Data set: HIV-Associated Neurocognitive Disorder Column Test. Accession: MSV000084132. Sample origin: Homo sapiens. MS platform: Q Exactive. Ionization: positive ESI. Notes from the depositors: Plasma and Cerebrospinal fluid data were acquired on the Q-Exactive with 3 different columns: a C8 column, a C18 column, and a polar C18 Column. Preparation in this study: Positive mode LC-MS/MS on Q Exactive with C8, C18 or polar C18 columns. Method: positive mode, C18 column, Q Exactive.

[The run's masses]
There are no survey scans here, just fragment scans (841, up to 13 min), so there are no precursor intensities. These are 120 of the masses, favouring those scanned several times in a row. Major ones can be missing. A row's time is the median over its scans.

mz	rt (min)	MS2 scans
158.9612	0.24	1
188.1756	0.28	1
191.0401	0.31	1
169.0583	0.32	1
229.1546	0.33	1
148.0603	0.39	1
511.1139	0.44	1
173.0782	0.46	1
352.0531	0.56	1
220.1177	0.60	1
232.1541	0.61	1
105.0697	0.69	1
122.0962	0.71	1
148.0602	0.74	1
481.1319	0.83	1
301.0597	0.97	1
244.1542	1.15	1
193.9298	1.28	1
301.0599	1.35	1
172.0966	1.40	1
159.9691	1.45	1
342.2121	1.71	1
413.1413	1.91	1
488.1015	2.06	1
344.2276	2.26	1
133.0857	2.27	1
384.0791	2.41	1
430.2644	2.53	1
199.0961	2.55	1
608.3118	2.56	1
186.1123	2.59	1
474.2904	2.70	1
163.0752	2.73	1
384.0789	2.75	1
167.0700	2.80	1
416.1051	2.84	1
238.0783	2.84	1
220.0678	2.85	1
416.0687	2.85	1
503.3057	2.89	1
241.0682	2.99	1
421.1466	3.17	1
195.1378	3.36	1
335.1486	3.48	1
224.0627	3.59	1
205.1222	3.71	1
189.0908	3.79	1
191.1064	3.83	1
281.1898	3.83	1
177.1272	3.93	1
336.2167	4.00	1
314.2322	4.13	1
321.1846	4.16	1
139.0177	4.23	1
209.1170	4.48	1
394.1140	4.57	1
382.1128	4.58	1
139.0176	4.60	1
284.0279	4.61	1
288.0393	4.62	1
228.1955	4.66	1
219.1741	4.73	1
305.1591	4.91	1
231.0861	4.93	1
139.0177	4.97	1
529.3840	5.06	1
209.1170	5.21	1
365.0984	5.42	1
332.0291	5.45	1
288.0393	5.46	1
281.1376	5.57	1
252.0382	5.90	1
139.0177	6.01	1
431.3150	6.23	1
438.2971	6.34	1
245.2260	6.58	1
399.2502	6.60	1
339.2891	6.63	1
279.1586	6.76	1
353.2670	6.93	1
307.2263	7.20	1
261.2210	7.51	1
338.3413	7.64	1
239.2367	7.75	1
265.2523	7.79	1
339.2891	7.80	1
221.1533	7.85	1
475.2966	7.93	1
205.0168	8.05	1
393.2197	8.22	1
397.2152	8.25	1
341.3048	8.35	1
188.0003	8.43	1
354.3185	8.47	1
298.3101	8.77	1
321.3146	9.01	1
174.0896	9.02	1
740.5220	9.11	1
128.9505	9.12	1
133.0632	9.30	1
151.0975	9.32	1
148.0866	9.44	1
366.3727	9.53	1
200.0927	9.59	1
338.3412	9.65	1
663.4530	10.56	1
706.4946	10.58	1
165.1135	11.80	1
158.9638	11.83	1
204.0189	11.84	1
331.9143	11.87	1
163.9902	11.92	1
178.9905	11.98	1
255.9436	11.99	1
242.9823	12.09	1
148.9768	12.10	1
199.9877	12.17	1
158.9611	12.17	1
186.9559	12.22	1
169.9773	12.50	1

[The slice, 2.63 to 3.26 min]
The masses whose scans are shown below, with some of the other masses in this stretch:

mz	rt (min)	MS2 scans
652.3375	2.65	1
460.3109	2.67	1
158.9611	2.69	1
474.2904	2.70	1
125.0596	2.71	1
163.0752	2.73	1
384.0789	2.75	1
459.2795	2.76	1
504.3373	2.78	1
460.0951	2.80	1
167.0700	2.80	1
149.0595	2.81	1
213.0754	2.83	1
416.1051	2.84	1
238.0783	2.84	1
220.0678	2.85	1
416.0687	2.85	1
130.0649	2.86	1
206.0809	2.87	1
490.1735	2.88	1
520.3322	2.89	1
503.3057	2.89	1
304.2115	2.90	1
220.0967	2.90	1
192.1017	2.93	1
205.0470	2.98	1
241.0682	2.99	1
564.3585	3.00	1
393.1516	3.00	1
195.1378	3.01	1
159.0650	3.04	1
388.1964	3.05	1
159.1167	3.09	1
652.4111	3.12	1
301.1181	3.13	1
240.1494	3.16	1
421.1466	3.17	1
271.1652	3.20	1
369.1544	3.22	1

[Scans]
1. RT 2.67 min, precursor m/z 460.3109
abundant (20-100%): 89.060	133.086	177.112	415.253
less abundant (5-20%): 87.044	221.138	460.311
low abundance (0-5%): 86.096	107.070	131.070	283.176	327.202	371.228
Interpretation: Tentatively PEG-10EO, CCOCCOCCOCCOCCOCCOCCOCCOCCOCCO (C20H42O10, [M+NH4]+). (p = 0.55). Class: Organooxygen compounds.
Peak assignments:
87.044: C4H7O2+
89.060: C4H9O2+
107.070: C4H11O3+
133.086: C6H13O3+
177.112: C8H17O4+
221.138: C10H21O5+
415.253: C18H39O10+ (C2H7N lost)
460.311: precursor
Chance of each structure for C20H42O10 [M+NH4]+:
PEG-10EO, CCOCCOCCOCCOCCOCCOCCOCCOCCOCCO (55%)
something else (45%)

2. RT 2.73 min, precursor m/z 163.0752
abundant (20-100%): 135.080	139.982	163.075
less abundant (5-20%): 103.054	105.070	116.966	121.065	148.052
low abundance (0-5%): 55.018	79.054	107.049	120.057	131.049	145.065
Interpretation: The ion is C10H11O2+. (p = 1.00).
Peak assignments:
55.018: C3H3O+
79.054: C6H7+ (C4H4O2 lost)
103.054: C8H7+ (C2H4O2 lost)
105.070: C8H9+ (C2H2O2 lost)
107.049: C7H7O+ (C3H4O lost)
121.065: C8H9O+ (C2H2O lost)
131.049: C9H7O+ (CH4O lost)
135.080: C9H11O+ (CO lost)
145.065: C10H9O+ (H2O lost)
148.052: C9H8O2+•
163.075: precursor

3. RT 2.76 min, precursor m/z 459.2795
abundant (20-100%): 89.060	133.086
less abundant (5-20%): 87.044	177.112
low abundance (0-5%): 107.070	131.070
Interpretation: [M+H]+ of C20H42O11: decaethylene glycol, OCCOCCOCCOCCOCCOCCOCCOCCOCCOCCO. (p = 0.92). Class: Organooxygen compounds.
Peak assignments:
87.044: C4H7O2+
89.060: C4H9O2+
133.086: C6H13O3+
177.112: C8H17O4+
Chance of each structure for C20H42O11 [M+H]+:
decaethylene glycol, OCCOCCOCCOCCOCCOCCOCCOCCOCCOCCO (92%)
something else (8%)

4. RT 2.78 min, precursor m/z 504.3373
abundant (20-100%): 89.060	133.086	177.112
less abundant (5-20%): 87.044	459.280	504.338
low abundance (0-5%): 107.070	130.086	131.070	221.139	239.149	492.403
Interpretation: Tentatively CCOCCOCCOCCOCCOCCOCCOCCOCCOCCOCCO (C22H46O11, [M+NH4]+). (p = 0.64). Class: Organooxygen compounds.
Peak assignments:
87.044: C4H7O2+
89.060: C4H9O2+
107.070: C4H11O3+
133.086: C6H13O3+
177.112: C8H17O4+
459.280: C20H43O11+ (C2H7N lost)
504.338: precursor
Chance of each structure for C22H46O11 [M+NH4]+:
CCOCCOCCOCCOCCOCCOCCOCCOCCOCCOCCO (64%)
OCCOCCOCCOCCOCCCCOCCOCCOCCOCCOCCO (3%)
something else (33%)

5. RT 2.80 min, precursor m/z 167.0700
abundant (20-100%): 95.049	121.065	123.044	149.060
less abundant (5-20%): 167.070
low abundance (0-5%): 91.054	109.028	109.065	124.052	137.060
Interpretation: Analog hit: 2,6-Dihydroxy-4-Methoxytoluene | COc1cc(O)c(C)c(O)c1 | [M+H]+ | delta +12.0000 | +C. 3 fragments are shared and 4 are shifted. Likely C9H10O3, observed as [M+H]+. The scaffold is a hypothesis.
Peak assignments:
91.054: C7H7+ (C2H4O3 lost)
95.049: C6H7O+ (C3H4O2 lost)
109.065: C7H9O+ (C2H2O2 lost)
121.065: C8H9O+ (CH2O2 lost)
123.044: C7H7O2+ (C2H4O lost)
137.060: C8H9O2+ (CH2O lost)
149.060: C9H9O2+ (H2O lost)
167.070: precursor

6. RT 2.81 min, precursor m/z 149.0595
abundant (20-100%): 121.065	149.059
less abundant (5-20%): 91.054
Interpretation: Elutes with scan 5, and together they fit one molecule, C9H10O3, as [M+H]+ there and [M+H-H2O]+ here. That would make the ion C9H9O2+.
Peak assignments:
91.054: C7H7+ (C2H2O2 lost)
121.065: C8H9O+ (CO lost)
149.059: precursor

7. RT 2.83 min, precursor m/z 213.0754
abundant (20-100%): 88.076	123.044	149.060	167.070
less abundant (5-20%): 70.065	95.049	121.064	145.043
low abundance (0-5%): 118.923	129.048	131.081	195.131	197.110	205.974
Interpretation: Likely formula C10H12O5 ([M+H]+, ion C10H13O5+). (p = 0.95).
Peak assignments:
95.049: C6H7O+
121.064: C8H9O+ (C2H4O4 lost)
123.044: C7H7O2+ (C3H6O3 lost)
149.060: C9H9O2+ (CH2O2 + H2O lost)
167.070: C9H11O3+ (CH2O2 lost)

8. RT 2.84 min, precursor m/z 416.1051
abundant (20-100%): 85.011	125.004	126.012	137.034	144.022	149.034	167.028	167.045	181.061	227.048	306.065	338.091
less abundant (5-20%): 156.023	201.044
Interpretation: No annotation.

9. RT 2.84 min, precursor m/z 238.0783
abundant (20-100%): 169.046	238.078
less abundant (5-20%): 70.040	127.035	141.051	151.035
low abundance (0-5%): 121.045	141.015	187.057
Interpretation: Likely formula C11H9F2N3O ([M+H]+, ion C11H10F2N3O+). (p = 0.98). Class: Benzene and substituted derivatives.
Peak assignments:
121.045: C8H6F+
127.035: C7H5F2+
141.015: C7H3F2O+ (C4H7N3 lost)
141.051: C8H7F2+ (C3H3N3O lost)
151.035: C9H5F2+ (C2H5N3O lost)
169.046: C9H7F2O+ (C2H3N3 lost)
238.078: precursor
Chance of each structure for C11H9F2N3O [M+H]+:
Fc1ccc(C2(Cn3cncn3)CO2)c(F)c1 (49%)
something else (51%)

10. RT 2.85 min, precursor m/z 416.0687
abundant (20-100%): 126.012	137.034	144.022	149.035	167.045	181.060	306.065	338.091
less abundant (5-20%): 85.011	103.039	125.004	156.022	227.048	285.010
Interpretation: Likely formula C14H17N5O6S2 ([M+H]+, ion C14H18N5O6S2+). (p = 0.97).
Peak assignments:
85.011: C4H5S+
103.039: C4H7O3+
125.004: C4H3N3S+•
126.012: C4H4N3S+
137.034: C6H5N2O2+
144.022: C4H6N3OS+
149.035: C7H5N2O2+
156.022: C5H6N3OS+
167.045: C7H7N2O3+
181.060: C8H9N2O3+
227.048: C9H11N2O3S+
306.065: C12H12N5O3S+
338.091: C13H16N5O4S+ (CH2O2S lost)

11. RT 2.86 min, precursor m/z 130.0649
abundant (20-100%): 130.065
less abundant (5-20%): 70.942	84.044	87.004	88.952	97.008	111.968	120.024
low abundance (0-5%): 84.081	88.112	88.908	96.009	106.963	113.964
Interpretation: The ion is C9H8N+. Possibly formed in the source.

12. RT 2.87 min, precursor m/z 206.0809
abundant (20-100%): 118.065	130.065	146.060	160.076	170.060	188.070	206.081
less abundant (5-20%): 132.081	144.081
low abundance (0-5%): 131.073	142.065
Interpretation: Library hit: Indolelactic acid; C11H11NO3; [M+H]+; O=C(O)C(O)Cc1c[nH]c2ccccc12. No standard was run, so an isomer is possible.
Peak assignments:
118.065: C8H8N+ (C3H4O3 lost)
130.065: C9H8N+ indolylmethyl (quinolinium)
132.081: C9H10N+ (C2H2O3 lost)
142.065: C10H8N+ (CH2O2 + H2O lost)
144.081: C10H10N+ (CH2O3 lost)
146.060: C9H8NO+ (C2H4O2 lost)
160.076: C10H10NO+ (CH2O2 lost)
170.060: C11H8NO+ (2 H2O lost)
188.070: C11H10NO2+ (H2O lost)
206.081: precursor

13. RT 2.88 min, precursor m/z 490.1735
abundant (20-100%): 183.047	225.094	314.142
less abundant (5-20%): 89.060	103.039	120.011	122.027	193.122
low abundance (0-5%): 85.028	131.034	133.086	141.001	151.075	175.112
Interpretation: Losses from the precursor: C6H8O6 to 314.142. Small ions: 103.039 C4H7O3+, 89.060 C4H9O2+. Candidate ion formulas, none certain: C21H32NO10S+ 0.38.

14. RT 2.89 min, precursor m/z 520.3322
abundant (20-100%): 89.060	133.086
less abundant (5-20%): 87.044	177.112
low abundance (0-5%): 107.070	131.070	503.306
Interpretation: C22H46O12, seen as [M+NH4]+. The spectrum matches undecaethylene glycol, OCCOCCOCCOCCOCCOCCOCCOCCOCCOCCOCCO (MSI level 2). Belongs to Organooxygen compounds.
Peak assignments:
87.044: C4H7O2+
89.060: C4H9O2+
131.070: C6H11O3+
133.086: C6H13O3+
177.112: C8H17O4+
503.306: C22H47O12+ (NH3 lost)

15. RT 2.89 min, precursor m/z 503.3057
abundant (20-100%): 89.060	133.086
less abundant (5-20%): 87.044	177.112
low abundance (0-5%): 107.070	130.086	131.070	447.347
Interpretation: Comes out with scan 14, and together they fit one molecule, C22H46O12, as [M+NH4]+ there and [M+H]+ here. C22H46O12, seen as [M+H]+. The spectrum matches undecaethylene glycol, O(CCOCCOCCO)CCOCCOCCOCCOCCOCCOCCOCCO (MSI level 2). Stereochemistry is not determined.
Peak assignments:
87.044: C4H7O2+
89.060: C4H9O2+
107.070: C4H11O3+
131.070: C6H11O3+
133.086: C6H13O3+
177.112: C8H17O4+

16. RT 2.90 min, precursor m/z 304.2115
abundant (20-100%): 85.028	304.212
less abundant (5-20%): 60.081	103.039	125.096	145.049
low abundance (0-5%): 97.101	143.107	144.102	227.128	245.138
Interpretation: acylcarnitine; CAR 8:0;O; C15H29NO5; [M+H]+. The places of the oxygens and of any double bond are not determined.
Peak assignments:
60.081: C3H10N+
85.028: C4H5O2+
97.101: C7H13+
103.039: C4H7O3+
125.096: C8H13O+
145.049: C6H9O4+
227.128: C12H19O4+
245.138: C12H21O5+ (C3H9N lost)
304.212: precursor

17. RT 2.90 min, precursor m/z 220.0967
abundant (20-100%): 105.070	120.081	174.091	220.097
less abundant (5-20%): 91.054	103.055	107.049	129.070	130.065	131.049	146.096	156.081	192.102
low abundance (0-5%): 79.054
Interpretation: The ion is C12H14NO3+. (p = 1.00).
Peak assignments:
79.054: C6H7+
91.054: C7H7+
103.055: C8H7+
105.070: C8H9+
107.049: C7H7O+
120.081: C8H10N+
129.070: C10H9+ (C2H5NO3 lost)
130.065: C9H8N+ (C3H6O3 lost)
131.049: C9H7O+ (C3H7NO2 lost)
146.096: C10H12N+ (C2H2O3 lost)
156.081: C11H10N+ (CH2O2 + H2O lost)
174.091: C11H12NO+ (CH2O2 lost)
192.102: C11H14NO2+ (CO lost)
220.097: precursor

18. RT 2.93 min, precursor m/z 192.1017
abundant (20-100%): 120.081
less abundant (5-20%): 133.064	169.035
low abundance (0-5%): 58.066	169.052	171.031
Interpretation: The ion is C11H14NO2+. (p = 0.99).
Peak assignments:
120.081: C8H10N+ (C3H4O2 lost)
133.064: C9H9O+ (C2H5NO lost)

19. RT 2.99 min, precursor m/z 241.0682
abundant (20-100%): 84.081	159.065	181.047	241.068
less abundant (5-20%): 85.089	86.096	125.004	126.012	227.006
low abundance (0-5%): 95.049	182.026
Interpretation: Losses from the precursor: C2H4O2 to 181.047. Small ions: 159.065 C7H11O4+.

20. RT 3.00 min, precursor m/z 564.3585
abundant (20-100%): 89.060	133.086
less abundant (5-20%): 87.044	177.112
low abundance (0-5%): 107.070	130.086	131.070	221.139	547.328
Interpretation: Putatively dodecaethylene glycol (C24H50O13, [M+NH4]+): OCCOCCOCCOCCOCCOCCOCCOCCOCCOCCOCCOCCO. Compound class: Organooxygen compounds.
Peak assignments:
87.044: C4H7O2+
89.060: C4H9O2+
131.070: C6H11O3+
133.086: C6H13O3+
177.112: C8H17O4+
221.139: C10H21O5+

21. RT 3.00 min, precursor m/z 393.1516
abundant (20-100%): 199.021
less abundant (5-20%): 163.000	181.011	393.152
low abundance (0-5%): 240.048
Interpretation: The ion is C18H26NaO8+. (p = 0.99).
Peak assignments:
163.000: C6H4NaO4+
181.011: C6H6NaO5+
199.021: C6H8NaO6+
393.152: precursor

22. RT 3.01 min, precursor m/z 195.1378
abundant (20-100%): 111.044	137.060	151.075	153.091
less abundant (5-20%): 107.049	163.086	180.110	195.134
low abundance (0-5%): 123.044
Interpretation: Likely formula C12H18O2 ([M+H]+, ion C12H19O2+). (p = 0.98).
Peak assignments:
107.049: C7H7O+ (C5H12O lost)
111.044: C6H7O2+ (C6H12 lost)
137.060: C8H9O2+ (C4H10 lost)
151.075: C9H11O2+ (C3H8 lost)
153.091: C9H13O2+ (C3H6 lost)

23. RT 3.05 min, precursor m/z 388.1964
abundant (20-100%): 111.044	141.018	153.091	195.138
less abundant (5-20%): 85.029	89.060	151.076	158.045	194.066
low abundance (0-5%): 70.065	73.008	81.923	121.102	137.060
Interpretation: Likely formula C18H26O8 ([M+NH4]+, ion C18H30NO8+). (p = 0.98).
Peak assignments:
85.029: C4H5O2+
89.060: C4H9O2+
111.044: C6H7O2+
137.060: C8H9O2+
141.018: C6H5O4+
151.076: C9H11O2+
153.091: C9H13O2+
158.045: C6H8NO4+
194.066: C6H12NO6+
195.138: C12H19O2+
Chance of each structure for C18H26O8 [M+NH4]+:
CC(C)c1cc(O)cc(C(C)C)c1OC1OC(C(=O)O)C(O)C(O)C1O (in silico) (9%)
CC(C)c1cc(OC2OC(C(=O)O)C(O)C(O)C2O)cc(C(C)C)c1O (8%)
something else (83%)

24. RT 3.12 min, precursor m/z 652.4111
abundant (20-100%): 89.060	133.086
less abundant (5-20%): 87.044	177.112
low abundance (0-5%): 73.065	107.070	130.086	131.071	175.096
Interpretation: C28H58O15, [M+NH4]+: HO-PEG14-OH or an isomer (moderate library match). OCCOCCOCCOCCOCCOCCOCCOCCOCCOCCOCCOCCOCCOCCO.
Peak assignments:
73.065: C4H9O+
87.044: C4H7O2+
89.060: C4H9O2+
131.071: C6H11O3+
133.086: C6H13O3+
175.096: C8H15O4+
177.112: C8H17O4+

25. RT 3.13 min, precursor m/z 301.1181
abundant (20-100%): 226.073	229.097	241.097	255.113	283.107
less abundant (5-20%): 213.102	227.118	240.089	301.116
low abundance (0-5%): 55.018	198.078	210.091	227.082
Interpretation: Likely formula C16H16N2O4 ([M+H]+, ion C16H17N2O4+). (p = 0.92).
Peak assignments:
55.018: C3H3O+
213.102: C13H13N2O+ (C3H4O3 lost)
226.073: C13H10N2O2+•
227.118: C14H15N2O+ (C2H2O3 lost)
229.097: C13H13N2O2+ (C3H4O2 lost)
240.089: C14H12N2O2+•
241.097: C14H13N2O2+ (C2H4O2 lost)
255.113: C15H15N2O2+ (CH2O2 lost)
283.107: C16H15N2O3+ (H2O lost)
301.116: precursor
Chance of each structure for C16H16N2O4 [M+H]+:
C=CC1=C(C)C(=CC2=NC(=O)C(CCC(=O)O)=C2C)NC1=O (16%)
something else (84%)

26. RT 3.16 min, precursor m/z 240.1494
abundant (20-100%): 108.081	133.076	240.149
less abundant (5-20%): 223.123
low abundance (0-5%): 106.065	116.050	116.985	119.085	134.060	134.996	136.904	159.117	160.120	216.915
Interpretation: C15H17N3, seen as [M+H]+. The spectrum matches Ditolylguanidine, Cc1ccccc1N=C(N)Nc1ccccc1C (MSI level 2). Belongs to Benzene and substituted derivatives.
Peak assignments:
106.065: C7H8N+
108.081: C7H10N+
116.050: C8H6N+
133.076: C8H9N2+
223.123: C15H15N2+ (NH3 lost)
240.149: precursor

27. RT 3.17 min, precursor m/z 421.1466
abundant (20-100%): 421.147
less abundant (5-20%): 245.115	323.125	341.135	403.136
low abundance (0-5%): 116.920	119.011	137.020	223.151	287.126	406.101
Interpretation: Likely formula C19H26O9 ([M+Na]+, ion C19H26NaO9+). (p = 0.93).
Peak assignments:
119.011: C5H4NaO2+
137.020: C5H6NaO3+
245.115: C13H18NaO3+
341.135: C18H22NaO5+ (CH4O4 lost)
403.136: C19H24NaO8+ (H2O lost)
421.147: precursor

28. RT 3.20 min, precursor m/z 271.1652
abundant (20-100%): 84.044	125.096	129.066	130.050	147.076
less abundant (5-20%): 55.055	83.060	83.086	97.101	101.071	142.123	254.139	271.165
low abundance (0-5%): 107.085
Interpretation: Likely formula C13H22N2O4 ([M+H]+, ion C13H23N2O4+). (p = 0.92).
Peak assignments:
55.055: C4H7+
83.060: C4H7N2+
83.086: C6H11+
84.044: C4H6NO+
97.101: C7H13+
101.071: C4H9N2O+
125.096: C8H13O+
129.066: C5H9N2O2+
130.050: C5H8NO3+
142.123: C8H16NO+
147.076: C5H11N2O3+
254.139: C13H20NO4+ (NH3 lost)
271.165: precursor

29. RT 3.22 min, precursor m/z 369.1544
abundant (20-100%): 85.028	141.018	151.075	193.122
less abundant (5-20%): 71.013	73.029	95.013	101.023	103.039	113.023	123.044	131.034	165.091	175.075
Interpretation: Tentative composition C18H25O8+. (p = 0.85).
Peak assignments:
71.013: C3H3O2+
73.029: C3H5O2+
85.028: C4H5O2+
95.013: C5H3O2+
101.023: C4H5O3+
103.039: C4H7O3+
113.023: C5H5O3+
123.044: C7H7O2+
131.034: C5H7O4+
141.018: C6H5O4+
151.075: C9H11O2+
165.091: C10H13O2+
175.075: C11H11O2+
193.122: C12H17O2+

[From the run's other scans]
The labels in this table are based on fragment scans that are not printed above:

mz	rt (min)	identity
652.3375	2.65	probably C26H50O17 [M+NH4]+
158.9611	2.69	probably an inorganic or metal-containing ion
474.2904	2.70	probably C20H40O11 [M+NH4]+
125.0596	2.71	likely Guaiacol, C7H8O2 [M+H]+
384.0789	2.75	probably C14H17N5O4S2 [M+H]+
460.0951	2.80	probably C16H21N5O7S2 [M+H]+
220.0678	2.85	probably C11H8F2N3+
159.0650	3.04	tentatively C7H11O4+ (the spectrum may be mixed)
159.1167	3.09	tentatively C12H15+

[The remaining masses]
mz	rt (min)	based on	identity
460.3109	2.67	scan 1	tentatively PEG-10EO, C20H42O10 [M+NH4]+, usually a lab contaminant
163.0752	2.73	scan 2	C10H11O2+
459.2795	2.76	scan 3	decaethylene glycol, C20H42O11 [M+H]+, usually a lab contaminant
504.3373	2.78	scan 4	tentatively CCOCCOCCOCCOCCOCCOCCOCCOCCOCCOCCO, C22H46O11 [M+NH4]+, usually a lab contaminant
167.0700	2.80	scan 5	probably C9H10O3 [M+H]+
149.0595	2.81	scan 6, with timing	probably [M+H-H2O]+ of the molecule that gives 167.0700 (C9H10O3)
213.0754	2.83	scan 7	probably C10H12O5 [M+H]+
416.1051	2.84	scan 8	unknown
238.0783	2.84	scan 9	probably C11H9F2N3O [M+H]+
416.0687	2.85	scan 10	probably C14H17N5O6S2 [M+H]+
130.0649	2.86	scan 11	probably C9H8N+
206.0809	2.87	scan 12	putatively Indolelactic acid, C11H11NO3 [M+H]+
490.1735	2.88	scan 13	unknown
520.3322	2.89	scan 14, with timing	probably [M+NH4]+ of the molecule that gives 503.3057 (putatively undecaethylene glycol), usually a lab contaminant
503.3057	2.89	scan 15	putatively undecaethylene glycol, C22H46O12 [M+H]+, usually a lab contaminant
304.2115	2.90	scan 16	CAR 8:0;O, C15H29NO5 [M+H]+
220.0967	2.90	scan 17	C12H14NO3+
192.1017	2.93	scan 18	C11H14NO2+
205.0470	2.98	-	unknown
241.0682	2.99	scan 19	unknown
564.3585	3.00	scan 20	putatively dodecaethylene glycol, C24H50O13 [M+NH4]+, usually a lab contaminant
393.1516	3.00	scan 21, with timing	probably [M+Na]+ of the molecule that gives 388.1964 (C18H26O8)
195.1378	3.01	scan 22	probably C12H18O2 [M+H]+
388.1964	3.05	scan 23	probably C18H26O8 [M+NH4]+
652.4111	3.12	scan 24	tentatively HO-PEG14-OH or an isomer, C28H58O15 [M+NH4]+, usually a lab contaminant
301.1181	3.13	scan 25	probably C16H16N2O4 [M+H]+
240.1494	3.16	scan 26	putatively Ditolylguanidine, C15H17N3 [M+H]+, usually a lab contaminant
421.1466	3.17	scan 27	probably C19H26O9 [M+Na]+
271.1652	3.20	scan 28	probably C13H22N2O4 [M+H]+
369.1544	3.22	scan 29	tentatively C18H25O8+

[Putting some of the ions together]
- At 2.80 min, 2 masses probably come from one molecule, C9H10O3: 167.0700 [M+H]+ and 149.0595 [M+H-H2O]+.
- At 2.89 min, 2 masses probably come from one molecule, putatively undecaethylene glycol (C22H46O12), usually a lab contaminant: 503.3057 [M+H]+ and 520.3322 [M+NH4]+.
- At 3.05 min, 2 masses probably come from one molecule, C18H26O8: 388.1964 [M+NH4]+ and 393.1516 [M+Na]+.